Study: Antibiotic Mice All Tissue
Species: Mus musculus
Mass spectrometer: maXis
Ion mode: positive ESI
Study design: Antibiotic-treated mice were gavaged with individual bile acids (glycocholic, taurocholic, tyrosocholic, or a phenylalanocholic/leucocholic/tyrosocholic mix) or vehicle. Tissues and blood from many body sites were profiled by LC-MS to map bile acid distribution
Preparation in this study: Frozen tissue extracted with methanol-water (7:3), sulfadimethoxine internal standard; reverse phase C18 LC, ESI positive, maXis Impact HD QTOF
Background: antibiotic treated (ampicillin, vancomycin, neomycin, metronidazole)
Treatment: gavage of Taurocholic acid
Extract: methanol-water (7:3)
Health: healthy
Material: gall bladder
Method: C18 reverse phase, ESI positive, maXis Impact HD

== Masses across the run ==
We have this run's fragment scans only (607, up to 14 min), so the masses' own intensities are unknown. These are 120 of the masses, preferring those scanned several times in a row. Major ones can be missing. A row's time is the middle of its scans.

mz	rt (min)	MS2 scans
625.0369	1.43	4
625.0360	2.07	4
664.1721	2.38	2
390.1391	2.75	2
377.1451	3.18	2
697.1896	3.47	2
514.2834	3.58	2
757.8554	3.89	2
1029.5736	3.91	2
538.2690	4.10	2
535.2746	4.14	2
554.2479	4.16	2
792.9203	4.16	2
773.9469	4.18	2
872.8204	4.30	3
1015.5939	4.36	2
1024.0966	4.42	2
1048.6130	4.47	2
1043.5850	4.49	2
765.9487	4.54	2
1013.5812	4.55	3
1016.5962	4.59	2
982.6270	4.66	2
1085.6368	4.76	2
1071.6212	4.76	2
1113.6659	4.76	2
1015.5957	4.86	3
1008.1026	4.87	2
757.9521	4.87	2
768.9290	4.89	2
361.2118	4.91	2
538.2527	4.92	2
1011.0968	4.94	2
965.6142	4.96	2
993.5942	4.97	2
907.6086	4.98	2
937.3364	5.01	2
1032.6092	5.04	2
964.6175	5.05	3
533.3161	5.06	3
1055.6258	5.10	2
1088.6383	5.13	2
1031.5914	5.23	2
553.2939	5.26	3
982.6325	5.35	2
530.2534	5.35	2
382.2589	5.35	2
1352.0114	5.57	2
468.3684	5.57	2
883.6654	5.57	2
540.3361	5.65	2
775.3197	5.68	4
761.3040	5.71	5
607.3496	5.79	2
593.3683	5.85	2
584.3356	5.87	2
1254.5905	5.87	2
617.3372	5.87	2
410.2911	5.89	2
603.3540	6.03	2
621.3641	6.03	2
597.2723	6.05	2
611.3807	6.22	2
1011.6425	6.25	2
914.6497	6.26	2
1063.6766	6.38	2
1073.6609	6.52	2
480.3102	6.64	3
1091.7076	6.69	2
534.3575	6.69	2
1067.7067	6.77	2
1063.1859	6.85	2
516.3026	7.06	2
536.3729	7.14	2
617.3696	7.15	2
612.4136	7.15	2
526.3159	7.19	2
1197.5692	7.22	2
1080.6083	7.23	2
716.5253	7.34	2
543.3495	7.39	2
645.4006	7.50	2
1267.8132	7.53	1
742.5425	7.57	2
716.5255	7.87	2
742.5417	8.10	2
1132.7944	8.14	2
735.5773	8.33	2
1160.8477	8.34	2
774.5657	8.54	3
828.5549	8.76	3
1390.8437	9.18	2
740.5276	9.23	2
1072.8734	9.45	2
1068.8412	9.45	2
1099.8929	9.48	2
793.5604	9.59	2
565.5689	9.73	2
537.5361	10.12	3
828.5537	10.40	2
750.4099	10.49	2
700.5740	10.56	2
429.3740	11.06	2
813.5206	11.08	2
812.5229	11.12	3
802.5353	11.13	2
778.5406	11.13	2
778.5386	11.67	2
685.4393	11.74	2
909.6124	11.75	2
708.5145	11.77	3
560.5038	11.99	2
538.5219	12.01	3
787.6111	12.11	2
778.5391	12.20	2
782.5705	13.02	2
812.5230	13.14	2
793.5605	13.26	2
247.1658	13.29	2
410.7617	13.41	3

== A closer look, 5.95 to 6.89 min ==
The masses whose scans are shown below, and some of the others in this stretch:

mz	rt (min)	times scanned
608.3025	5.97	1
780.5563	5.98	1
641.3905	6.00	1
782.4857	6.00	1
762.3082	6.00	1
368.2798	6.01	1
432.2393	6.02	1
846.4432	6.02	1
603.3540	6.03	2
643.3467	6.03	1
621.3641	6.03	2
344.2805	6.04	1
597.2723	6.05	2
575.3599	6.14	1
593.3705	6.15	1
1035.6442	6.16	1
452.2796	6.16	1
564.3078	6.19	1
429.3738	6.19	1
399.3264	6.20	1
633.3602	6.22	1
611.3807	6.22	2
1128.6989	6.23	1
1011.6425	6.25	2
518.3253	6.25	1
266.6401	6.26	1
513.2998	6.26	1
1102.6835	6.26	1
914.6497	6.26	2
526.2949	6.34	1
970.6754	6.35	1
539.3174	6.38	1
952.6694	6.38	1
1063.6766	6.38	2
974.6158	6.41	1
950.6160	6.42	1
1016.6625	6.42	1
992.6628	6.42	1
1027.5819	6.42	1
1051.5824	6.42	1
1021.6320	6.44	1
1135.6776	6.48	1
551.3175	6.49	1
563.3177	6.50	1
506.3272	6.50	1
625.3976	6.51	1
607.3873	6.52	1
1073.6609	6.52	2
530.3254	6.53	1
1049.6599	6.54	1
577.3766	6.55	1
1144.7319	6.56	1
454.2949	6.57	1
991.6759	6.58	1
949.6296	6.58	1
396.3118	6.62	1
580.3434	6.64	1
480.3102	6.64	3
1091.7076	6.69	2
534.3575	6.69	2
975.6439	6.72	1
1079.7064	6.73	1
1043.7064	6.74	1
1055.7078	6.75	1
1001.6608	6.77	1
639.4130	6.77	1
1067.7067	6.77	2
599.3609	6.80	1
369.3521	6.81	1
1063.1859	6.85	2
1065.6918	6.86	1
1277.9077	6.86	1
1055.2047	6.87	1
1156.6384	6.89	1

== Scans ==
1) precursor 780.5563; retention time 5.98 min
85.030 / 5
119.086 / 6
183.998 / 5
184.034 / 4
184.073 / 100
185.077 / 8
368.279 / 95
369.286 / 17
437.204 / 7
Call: Fragments are those of a phosphatidylcholine. Mass fits PC 36:5, C44H78NO8P, as [M+H]+.
Peak assignments: 368.279 C21H38NO4+; 184.073 C5H15NO4P+; 119.086 C9H11+

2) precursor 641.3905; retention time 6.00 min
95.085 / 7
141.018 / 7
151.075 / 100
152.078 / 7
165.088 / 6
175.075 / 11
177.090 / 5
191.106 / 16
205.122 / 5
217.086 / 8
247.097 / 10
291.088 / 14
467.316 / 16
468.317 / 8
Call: Ion C34H57O11+, likely [M+H]+ of C34H56O11; structure open. Confidence 0.76.
Peak assignments: 247.097 C14H15O4+; 217.086 C13H13O3+; 205.122 C13H17O2+; 191.106 C12H15O2+; 177.090 C11H13O2+; 175.075 C11H11O2+; 151.075 C9H11O2+; 141.018 C6H5O4+; 95.085 C7H11+

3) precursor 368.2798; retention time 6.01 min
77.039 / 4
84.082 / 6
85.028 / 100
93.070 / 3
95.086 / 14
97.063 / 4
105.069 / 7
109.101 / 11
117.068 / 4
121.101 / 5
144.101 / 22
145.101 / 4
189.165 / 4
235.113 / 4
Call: Composition C21H38NO4+; not identified further. Confidence 1.00. Class: Fatty Acyls.
Peak assignments: 144.101 C7H14NO2+; 121.101 C9H13+; 109.101 C8H13+; 105.069 C8H9+; 95.086 C7H11+; 85.028 C4H5O2+

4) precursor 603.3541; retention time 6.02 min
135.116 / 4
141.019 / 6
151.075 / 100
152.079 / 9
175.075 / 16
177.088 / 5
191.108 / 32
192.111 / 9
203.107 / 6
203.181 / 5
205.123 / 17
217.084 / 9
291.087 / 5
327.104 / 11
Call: Composition C34H51O9+; not identified further. Confidence 0.92.
Peak assignments: 327.104 C15H19O8+; 291.087 C15H15O6+; 217.084 C13H13O3+; 205.123 C13H17O2+; 203.107 C13H15O2+; 191.108 C12H15O2+; 175.075 C11H11O2+; 151.075 C9H11O2+; 141.019 C6H5O4+; 135.116 C10H15+

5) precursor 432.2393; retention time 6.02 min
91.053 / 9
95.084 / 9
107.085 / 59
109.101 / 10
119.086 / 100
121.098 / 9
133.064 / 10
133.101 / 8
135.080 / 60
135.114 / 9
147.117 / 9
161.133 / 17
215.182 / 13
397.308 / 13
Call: Ion formula probably C24H34NO6+. Confidence 0.78.
Peak assignments: 161.133 C12H17+; 147.117 C11H15+; 135.080 C9H11O+; 133.101 C10H13+; 133.064 C9H9O+; 119.086 C9H11+; 109.101 C8H13+; 107.085 C8H11+; 91.053 C7H7+

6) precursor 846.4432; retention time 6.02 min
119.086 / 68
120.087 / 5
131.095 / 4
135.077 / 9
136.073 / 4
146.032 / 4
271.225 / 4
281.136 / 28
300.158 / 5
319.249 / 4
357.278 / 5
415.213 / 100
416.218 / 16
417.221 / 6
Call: Ion formula probably C48H64NO12+. Another ion of the same compound would help confirm this. Confidence 0.74.
Peak assignments: 357.278 C24H37O2+; 300.158 C18H22NO3+; 281.136 C15H21O5+; 119.086 C9H11+

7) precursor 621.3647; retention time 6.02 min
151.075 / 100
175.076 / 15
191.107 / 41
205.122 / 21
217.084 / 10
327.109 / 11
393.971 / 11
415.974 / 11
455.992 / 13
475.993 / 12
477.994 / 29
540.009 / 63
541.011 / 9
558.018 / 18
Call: Ion C34H53O10+, likely [M+H]+ of C34H52O10; structure open. Confidence 0.76. Class: Prenol lipids.
Peak assignments: 327.109 C15H19O8+; 217.084 C13H13O3+; 205.122 C13H17O2+; 191.107 C12H15O2+; 175.076 C11H11O2+; 151.075 C9H11O2+

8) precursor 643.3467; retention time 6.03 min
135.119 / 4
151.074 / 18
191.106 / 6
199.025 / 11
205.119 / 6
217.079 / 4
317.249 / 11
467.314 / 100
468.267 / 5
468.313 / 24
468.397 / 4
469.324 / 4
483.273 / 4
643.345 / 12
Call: Appears at about the same time as scan 7, and the two masses fit one molecule, C34H52O10, as [M+H]+ there and [M+Na]+ here. That would make the ion C34H52NaO10+.
Peak assignments: 643.345 C34H52NaO10+ (precursor); 469.324 C28H46NaO4+; 317.249 C21H33O2+; 205.119 C11H18NaO2+; 191.106 C12H15O2+; 151.074 C9H11O2+

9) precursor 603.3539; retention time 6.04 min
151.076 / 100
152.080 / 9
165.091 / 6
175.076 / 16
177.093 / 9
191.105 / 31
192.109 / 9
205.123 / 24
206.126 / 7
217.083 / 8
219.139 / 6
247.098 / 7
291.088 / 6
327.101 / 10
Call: Comes out with scan 7, and the two masses fit one molecule, C34H52O10, as [M+H]+ there and [M+H-H2O]+ here. So this ion is probably C34H51O9+.
Peak assignments: 327.101 C22H15O3+; 219.139 C14H19O2+; 205.123 C13H17O2+; 191.105 C12H15O2+; 175.076 C11H11O2+; 165.091 C10H13O2+; 151.076 C9H11O2+

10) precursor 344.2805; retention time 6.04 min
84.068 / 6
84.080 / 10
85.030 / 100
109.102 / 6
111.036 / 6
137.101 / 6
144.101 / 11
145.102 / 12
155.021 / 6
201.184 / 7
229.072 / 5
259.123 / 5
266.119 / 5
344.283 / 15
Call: Composition C19H38NO4+; not identified further.

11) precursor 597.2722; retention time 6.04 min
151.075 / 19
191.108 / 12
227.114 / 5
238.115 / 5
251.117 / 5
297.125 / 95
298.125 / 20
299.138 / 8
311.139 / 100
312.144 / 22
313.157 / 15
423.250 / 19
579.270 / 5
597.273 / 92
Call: Ion C34H37N4O6+, likely [M+H]+ of C34H36N4O6; structure open. Confidence 0.81.
Peak assignments: 597.273 C34H37N4O6+ (precursor); 313.157 C23H21O+; 311.139 C18H19N2O3+; 299.138 C17H19N2O3+; 251.117 C16H15N2O+; 227.114 C9H15N4O3+; 191.108 C12H15O2+; 151.075 C9H11O2+
Chance of each structure for C34H36N4O6 [M+H]+: 0.07 C=CC1=C(C)C(C=c2[nH]c(=Cc3[nH]c(C=C4NC(=O)C(C)=C4C=C)c(C)c3CCC(=O)OC)c(CCC(=O)O)c2C)=NC1=O (in silico); 0.05 C=CC1=C(C)C(C=c2[nH]c(=Cc3[nH]c(C=C4NC(=O)C(C)=C4C=C)c(C)c3CCC(=O)O)c(CCC(=O)OC)c2C)=NC1=O (in silico); 0.88 not listed

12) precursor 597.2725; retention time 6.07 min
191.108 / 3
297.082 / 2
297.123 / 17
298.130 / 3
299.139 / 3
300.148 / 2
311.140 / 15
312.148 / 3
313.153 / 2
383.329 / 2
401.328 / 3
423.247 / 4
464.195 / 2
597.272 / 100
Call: Ion C34H37N4O6+, likely [M+H]+ of C34H36N4O6; structure open. This scan alone may not settle the call. Confidence 0.78.
Peak assignments: 597.272 C34H37N4O6+ (precursor); 464.195 C29H26N3O3+; 313.153 C18H21N2O3+; 312.148 C21H18N3+; 300.148 C20H18N3+; 299.139 C17H19N2O3+; 297.123 C17H17N2O3+; 297.082 C11H13N4O6+
Chance of each structure for C34H36N4O6 [M+H]+: 0.06 C=CC1=C(C)C(C=c2[nH]c(=Cc3[nH]c(C=C4NC(=O)C(C)=C4C=C)c(C)c3CCC(=O)OC)c(CCC(=O)O)c2C)=NC1=O (in silico); 0.04 C=CC1=C(C)C(C=c2[nH]c(=Cc3[nH]c(C=C4NC(=O)C(C)=C4C=C)c(C)c3CCC(=O)O)c(CCC(=O)OC)c2C)=NC1=O (in silico); 0.90 not listed

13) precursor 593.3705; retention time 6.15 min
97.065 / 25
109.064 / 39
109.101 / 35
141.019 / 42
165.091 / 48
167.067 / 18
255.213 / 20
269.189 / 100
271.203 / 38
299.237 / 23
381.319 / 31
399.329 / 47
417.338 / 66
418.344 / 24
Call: Ion formula probably C33H53O9+. Confidence 0.60.
Peak assignments: 417.338 C27H45O3+; 299.237 C21H31O+; 269.189 C19H25O+; 165.091 C10H13O2+; 109.101 C8H13+; 109.064 C7H9O+; 97.065 C6H9O+

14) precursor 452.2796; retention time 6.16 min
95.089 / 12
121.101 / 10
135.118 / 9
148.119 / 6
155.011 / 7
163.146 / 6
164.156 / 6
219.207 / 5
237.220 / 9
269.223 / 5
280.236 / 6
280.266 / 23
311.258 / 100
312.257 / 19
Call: [M+H]+ of LPE 16:1, C21H42NO7P (rule-based lipid annotation).
Peak assignments: 311.258 C19H35O3+; 237.220 C16H29O+; 155.011 C3H8O5P+; 121.101 C9H13+

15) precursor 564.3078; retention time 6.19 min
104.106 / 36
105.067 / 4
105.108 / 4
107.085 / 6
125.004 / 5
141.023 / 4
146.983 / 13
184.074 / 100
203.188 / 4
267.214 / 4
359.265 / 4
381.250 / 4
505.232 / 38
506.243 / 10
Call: Composition C28H48NNaO7P+; not identified further. Confidence 0.96.
Peak assignments: 505.232 C25H39NaO7P+ (C3H9N lost); 146.983 C4H4O4P+; 107.085 C8H11+; 104.106 C5H14NO+

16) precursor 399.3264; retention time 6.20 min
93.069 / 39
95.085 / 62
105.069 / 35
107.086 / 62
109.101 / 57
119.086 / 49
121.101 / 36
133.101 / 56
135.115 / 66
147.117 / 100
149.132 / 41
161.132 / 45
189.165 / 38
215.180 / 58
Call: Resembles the [M+H-2H2O]+ spectrum of 5beta-Cholestane-3alpha,7alpha,26-triol (CC(CO)CCCC(C)C1CCC2C3C(O)CC4CC(O)CCC4(C)C3CCC12C, m/z 385.3465); the precursor differs by +O -H2. That gives C27H43O2+. Probably CH2 oxidized to a carbonyl; the site is not known. The link is tentative.
Peak assignments: 215.180 C16H23+; 161.132 C12H17+; 149.132 C11H17+; 147.117 C11H15+; 135.115 C10H15+; 133.101 C10H13+; 121.101 C9H13+; 119.086 C9H11+; 109.101 C8H13+; 107.086 C8H11+; 105.069 C8H9+; 95.085 C7H11+

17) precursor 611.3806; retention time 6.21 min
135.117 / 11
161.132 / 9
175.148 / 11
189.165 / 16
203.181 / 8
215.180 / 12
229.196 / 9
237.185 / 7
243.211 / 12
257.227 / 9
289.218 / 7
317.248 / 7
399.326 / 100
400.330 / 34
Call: Level 3: related to the [M+H]+ ion of 23-carboxy-7-hydroxy-24-norcholan-3-yl b-D-glucopyranosiduronic acid, CC(CCC(=O)O)C1CCC2C3C(O)CC4CC(OC5OC(C(=O)O)C(O)C(O)C5O)CCC4(C)C3CCC12C, with +C3H6 (+42.0470 Da). So [M+H]+ of C33H54O10.
Peak assignments: 399.326 C27H43O2+; 317.248 C21H33O2+; 257.227 C19H29+; 243.211 C18H27+; 237.185 C15H25O2+; 229.196 C17H25+; 215.180 C16H23+; 175.148 C13H19+; 161.132 C12H17+; 135.117 C10H15+

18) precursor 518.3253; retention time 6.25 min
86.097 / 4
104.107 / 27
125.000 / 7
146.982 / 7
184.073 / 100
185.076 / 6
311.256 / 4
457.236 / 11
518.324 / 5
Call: Composition C26H49NO7P+; not identified further. Confidence 1.00.
Peak assignments: 518.324 C26H49NO7P+ (precursor); 311.256 C19H35O3+; 184.073 C5H15NO4P+; 125.000 C2H6O4P+; 104.107 C5H14NO+; 86.097 C5H12N+

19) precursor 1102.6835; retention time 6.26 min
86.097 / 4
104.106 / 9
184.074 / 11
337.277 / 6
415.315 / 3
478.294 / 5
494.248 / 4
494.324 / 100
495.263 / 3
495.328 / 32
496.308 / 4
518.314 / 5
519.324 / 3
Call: Ion formula probably C54H103N3NaO14P2+. Another ion of the same compound would help confirm this. Confidence 0.62.
Peak assignments: 104.106 C5H14NO+

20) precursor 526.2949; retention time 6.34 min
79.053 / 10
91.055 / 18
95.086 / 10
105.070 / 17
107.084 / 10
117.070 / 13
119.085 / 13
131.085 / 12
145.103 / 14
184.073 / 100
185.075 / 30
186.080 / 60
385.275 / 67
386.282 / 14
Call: Composition C27H45NO7P+; not identified further. Confidence 0.99.
Peak assignments: 386.282 C21H41NO3P+; 385.275 C25H37O3+; 184.073 C5H15NO4P+; 131.085 C10H11+; 119.085 C9H11+; 117.070 C9H9+; 105.070 C8H9+; 95.086 C7H11+; 91.055 C7H7+; 79.053 C6H7+

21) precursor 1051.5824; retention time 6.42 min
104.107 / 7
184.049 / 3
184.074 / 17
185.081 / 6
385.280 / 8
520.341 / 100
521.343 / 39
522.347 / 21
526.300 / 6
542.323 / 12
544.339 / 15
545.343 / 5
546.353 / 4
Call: Ion formula probably C50H87N2O21+. Much of the strong signal is not assigned to this ion.

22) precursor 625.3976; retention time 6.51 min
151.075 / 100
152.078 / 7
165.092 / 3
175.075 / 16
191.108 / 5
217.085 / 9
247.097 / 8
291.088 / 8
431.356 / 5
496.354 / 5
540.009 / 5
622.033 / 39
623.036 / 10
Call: Ion C34H57O10+, likely [M+H]+ of C34H56O10; structure open. Confidence 0.90.
Peak assignments: 247.097 C14H15O4+; 217.085 C13H13O3+; 175.075 C11H11O2+; 151.075 C9H11O2+

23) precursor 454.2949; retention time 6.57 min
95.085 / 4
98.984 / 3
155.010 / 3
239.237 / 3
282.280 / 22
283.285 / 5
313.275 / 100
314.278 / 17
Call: Level 3: LPE 16:0 | C21H44NO7P | [M+H]+.
Peak assignments: 313.275 C19H37O3+; 282.280 C18H36NO+

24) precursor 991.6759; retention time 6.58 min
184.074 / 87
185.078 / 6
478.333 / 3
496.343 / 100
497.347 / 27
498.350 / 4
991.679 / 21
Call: Composition C48H101N2O14P2+; not identified further. Confidence 0.98.

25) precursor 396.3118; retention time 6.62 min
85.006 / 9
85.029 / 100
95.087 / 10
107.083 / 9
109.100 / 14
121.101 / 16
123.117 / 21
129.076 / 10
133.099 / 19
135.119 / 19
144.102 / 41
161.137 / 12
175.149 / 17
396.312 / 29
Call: Composition C23H42NO4+; not identified further. Confidence 0.98.
Peak assignments: 396.312 C23H42NO4+ (precursor); 144.102 C7H14NO2+; 123.117 C9H15+; 121.101 C9H13+; 109.100 C8H13+; 85.029 C4H5O2+

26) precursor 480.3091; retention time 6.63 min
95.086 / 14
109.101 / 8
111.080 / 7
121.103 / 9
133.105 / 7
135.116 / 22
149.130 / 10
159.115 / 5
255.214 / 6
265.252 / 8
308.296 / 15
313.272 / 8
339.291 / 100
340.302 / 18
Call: lysophosphatidylethanolamine; LPE 18:1; C23H46NO7P; [M+H]+.
Peak assignments: 339.291 C21H39O3+; 313.272 C19H37O3+; 308.296 C20H38NO+; 265.252 C18H33O+; 135.116 C10H15+; 111.080 C7H11O+; 109.101 C8H13+; 95.086 C7H11+

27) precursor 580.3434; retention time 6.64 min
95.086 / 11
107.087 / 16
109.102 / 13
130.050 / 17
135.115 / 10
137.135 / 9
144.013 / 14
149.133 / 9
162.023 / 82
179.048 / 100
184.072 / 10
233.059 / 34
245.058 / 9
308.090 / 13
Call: [M+H]+ of C30H49N3O6S; a weak lead is CC(C)=CCCC(C)=CCCC(C)=CCCC(C)=CCSCC(NC(=O)CCC(N)C(=O)O)C(=O)NCC(=O)O or something close to it. Confidence 0.61.
Peak assignments: 162.023 C5H8NO3S+; 149.133 C11H17+; 135.115 C10H15+; 130.050 C5H8NO3+; 107.087 C8H11+; 95.086 C7H11+

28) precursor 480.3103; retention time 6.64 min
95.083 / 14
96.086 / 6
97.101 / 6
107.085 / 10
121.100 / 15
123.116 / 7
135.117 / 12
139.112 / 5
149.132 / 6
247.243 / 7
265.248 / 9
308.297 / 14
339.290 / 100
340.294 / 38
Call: LPE 18:1, C23H46NO7P, [M+H]+; lysophosphatidylethanolamine by its class-specific fragments.
Peak assignments: 339.290 C21H39O3+; 247.243 C18H31+; 149.132 C11H17+; 139.112 C9H15O+; 135.117 C10H15+; 123.116 C9H15+; 121.100 C9H13+; 107.085 C8H11+; 97.101 C7H13+

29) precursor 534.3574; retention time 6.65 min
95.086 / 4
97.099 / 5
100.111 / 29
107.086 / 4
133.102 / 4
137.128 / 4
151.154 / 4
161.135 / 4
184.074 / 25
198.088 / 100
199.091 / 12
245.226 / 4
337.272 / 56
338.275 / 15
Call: A weak lead: LPC 19:2 or its isomer PC O-19:2, C27H52NO7P, [M+H]+. This scan alone may not settle the call. Confidence 0.67.
Peak assignments: 337.272 C21H37O3+; 198.088 C6H17NO4P+; 133.102 C10H13+; 107.086 C8H11+; 100.111 C6H14N+

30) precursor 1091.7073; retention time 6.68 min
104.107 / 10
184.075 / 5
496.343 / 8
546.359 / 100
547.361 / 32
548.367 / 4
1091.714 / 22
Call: Composition C56H105N2O14P2+; not identified further. Another ion of the same compound would help confirm this. Much of the strong signal is not assigned to this ion.

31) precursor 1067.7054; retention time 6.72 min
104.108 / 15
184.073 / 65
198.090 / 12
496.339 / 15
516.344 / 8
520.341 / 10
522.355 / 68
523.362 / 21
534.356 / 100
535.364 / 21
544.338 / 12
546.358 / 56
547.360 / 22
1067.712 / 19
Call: Comes out with scan 29, and the two masses fit one molecule, C27H52NO7P, as [M+H]+ there and [2M+H]+ here. The ion is then C54H105N2O14P2+.

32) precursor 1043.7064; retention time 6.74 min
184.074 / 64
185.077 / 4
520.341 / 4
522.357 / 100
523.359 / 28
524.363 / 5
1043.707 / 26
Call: Composition C52H105N2O14P2+; not identified further. Much of the strong signal is not assigned to this ion.

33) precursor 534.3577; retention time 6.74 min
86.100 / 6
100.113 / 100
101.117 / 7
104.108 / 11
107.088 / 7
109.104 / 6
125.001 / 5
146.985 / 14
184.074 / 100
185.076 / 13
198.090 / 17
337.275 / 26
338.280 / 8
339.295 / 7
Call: Composition C27H53NO7P+; not identified further. Confidence 0.97. Class: Glycerophospholipids.
Peak assignments: 198.090 C13H12NO+; 146.985 C4H4O4P+; 104.108 C5H14NO+; 100.113 C6H14N+

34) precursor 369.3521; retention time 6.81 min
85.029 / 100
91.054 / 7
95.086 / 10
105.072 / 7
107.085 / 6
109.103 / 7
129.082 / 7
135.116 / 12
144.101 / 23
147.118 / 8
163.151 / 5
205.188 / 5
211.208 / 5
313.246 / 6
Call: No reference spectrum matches. Formula: undetermined. Fragments with one fitting formula: 107.085 C8H11+, 95.086 C7H11+, 91.054 C7H7+, 85.029 C4H5O2+.

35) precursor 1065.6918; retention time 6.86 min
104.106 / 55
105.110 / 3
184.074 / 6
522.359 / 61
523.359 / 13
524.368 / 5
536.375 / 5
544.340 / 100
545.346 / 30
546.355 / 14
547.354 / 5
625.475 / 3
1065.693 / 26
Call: Composition C52H104N2NaO14P2+; not identified further. Much of the strong signal is not assigned to this ion.

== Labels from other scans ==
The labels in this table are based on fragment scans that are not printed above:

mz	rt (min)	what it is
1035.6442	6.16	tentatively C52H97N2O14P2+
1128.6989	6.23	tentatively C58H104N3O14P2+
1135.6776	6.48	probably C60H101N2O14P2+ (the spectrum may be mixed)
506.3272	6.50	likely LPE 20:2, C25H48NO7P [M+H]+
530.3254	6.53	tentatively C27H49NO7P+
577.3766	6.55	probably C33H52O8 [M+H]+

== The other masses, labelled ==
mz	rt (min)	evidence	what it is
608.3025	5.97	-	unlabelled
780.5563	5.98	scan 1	PC 36:5, C44H78NO8P [M+H]+
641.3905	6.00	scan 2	probably C34H56O11 [M+H]+
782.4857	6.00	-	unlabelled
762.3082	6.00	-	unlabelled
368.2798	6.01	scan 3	C21H38NO4+
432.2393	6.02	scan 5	tentatively C24H34NO6+
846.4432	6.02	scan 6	tentatively C48H64NO12+
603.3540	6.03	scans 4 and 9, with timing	probably [M+H-H2O]+ of the molecule that gives 621.3641 (C34H52O10)
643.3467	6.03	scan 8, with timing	probably [M+Na]+ of the molecule that gives 621.3641 (C34H52O10)
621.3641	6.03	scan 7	probably C34H52O10 [M+H]+
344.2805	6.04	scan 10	probably C19H38NO4+
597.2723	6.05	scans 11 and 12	probably C34H36N4O6 [M+H]+
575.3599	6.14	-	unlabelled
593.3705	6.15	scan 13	tentatively C33H53O9+
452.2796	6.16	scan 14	LPE 16:1, C21H42NO7P [M+H]+
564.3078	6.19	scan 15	C28H48NNaO7P+
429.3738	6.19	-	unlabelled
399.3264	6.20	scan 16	C27H43O2+
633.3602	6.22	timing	probably [M+Na]+ of the molecule that gives 611.3807 (C33H54O10)
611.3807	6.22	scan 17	probably C33H54O10 [M+H]+
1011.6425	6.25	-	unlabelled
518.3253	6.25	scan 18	C26H49NO7P+
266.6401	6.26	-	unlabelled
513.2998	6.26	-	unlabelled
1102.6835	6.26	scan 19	tentatively C54H103N3NaO14P2+
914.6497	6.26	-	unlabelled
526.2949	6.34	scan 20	C27H45NO7P+
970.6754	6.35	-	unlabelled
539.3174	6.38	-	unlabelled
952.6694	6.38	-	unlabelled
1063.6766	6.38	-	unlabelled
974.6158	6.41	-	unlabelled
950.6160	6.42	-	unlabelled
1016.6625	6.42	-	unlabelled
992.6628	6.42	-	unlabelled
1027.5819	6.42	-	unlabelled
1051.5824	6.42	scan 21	tentatively C50H87N2O21+ (the spectrum may be mixed)
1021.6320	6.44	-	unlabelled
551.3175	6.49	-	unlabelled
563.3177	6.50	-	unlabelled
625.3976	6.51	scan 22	probably C34H56O10 [M+H]+
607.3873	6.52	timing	probably [M+H-H2O]+ of the molecule that gives 625.3976 (C34H56O10)
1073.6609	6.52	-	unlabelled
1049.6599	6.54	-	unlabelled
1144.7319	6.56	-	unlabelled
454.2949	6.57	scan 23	LPE 16:0, C21H44NO7P [M+H]+
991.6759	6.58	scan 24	C48H101N2O14P2+
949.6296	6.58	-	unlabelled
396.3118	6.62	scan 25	C23H42NO4+
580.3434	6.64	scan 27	tentatively CC(C)=CCCC(C)=CCCC(C)=CCCC(C)=CCSCC(NC(=O)CCC(N)C(=O)O)C(=O)NCC(=O)O or an isomer, C30H49N3O6S [M+H]+
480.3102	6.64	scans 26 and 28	LPE 18:1, C23H46NO7P [M+H]+
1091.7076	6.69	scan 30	probably C56H105N2O14P2+ (the spectrum may be mixed)
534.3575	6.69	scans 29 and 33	tentatively LPC 19:2 or its isomer PC O-19:2, C27H52NO7P [M+H]+
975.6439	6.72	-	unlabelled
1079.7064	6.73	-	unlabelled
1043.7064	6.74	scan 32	probably C52H105N2O14P2+ (the spectrum may be mixed)
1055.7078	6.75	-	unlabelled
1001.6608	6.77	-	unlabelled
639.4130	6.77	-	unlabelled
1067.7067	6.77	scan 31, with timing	probably [2M+H]+ of the molecule that gives 534.3575 (tentatively LPC 19:2 or its isomer PC O-19:2)
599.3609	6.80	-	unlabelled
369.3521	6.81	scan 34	unlabelled
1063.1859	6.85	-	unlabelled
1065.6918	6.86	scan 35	probably C52H104N2NaO14P2+ (the spectrum may be mixed)
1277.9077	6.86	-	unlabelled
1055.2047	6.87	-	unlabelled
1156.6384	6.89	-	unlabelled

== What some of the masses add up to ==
- At 6.03 min, 3 masses probably come from one molecule, C34H52O10: 621.3641 [M+H]+, 643.3467 [M+Na]+ and 603.3540 [M+H-H2O]+.
- At 6.22 min, 2 masses probably come from one molecule, C33H54O10: 611.3807 [M+H]+ and 633.3602 [M+Na]+.
- At 6.51 min, 2 masses probably come from one molecule, C34H56O10: 625.3976 [M+H]+ and 607.3873 [M+H-H2O]+.
- At 6.69 min, 2 masses probably come from one molecule, tentatively LPC 19:2 or its isomer PC O-19:2 (C27H52NO7P): 534.3575 [M+H]+ and 1067.7067 [2M+H]+.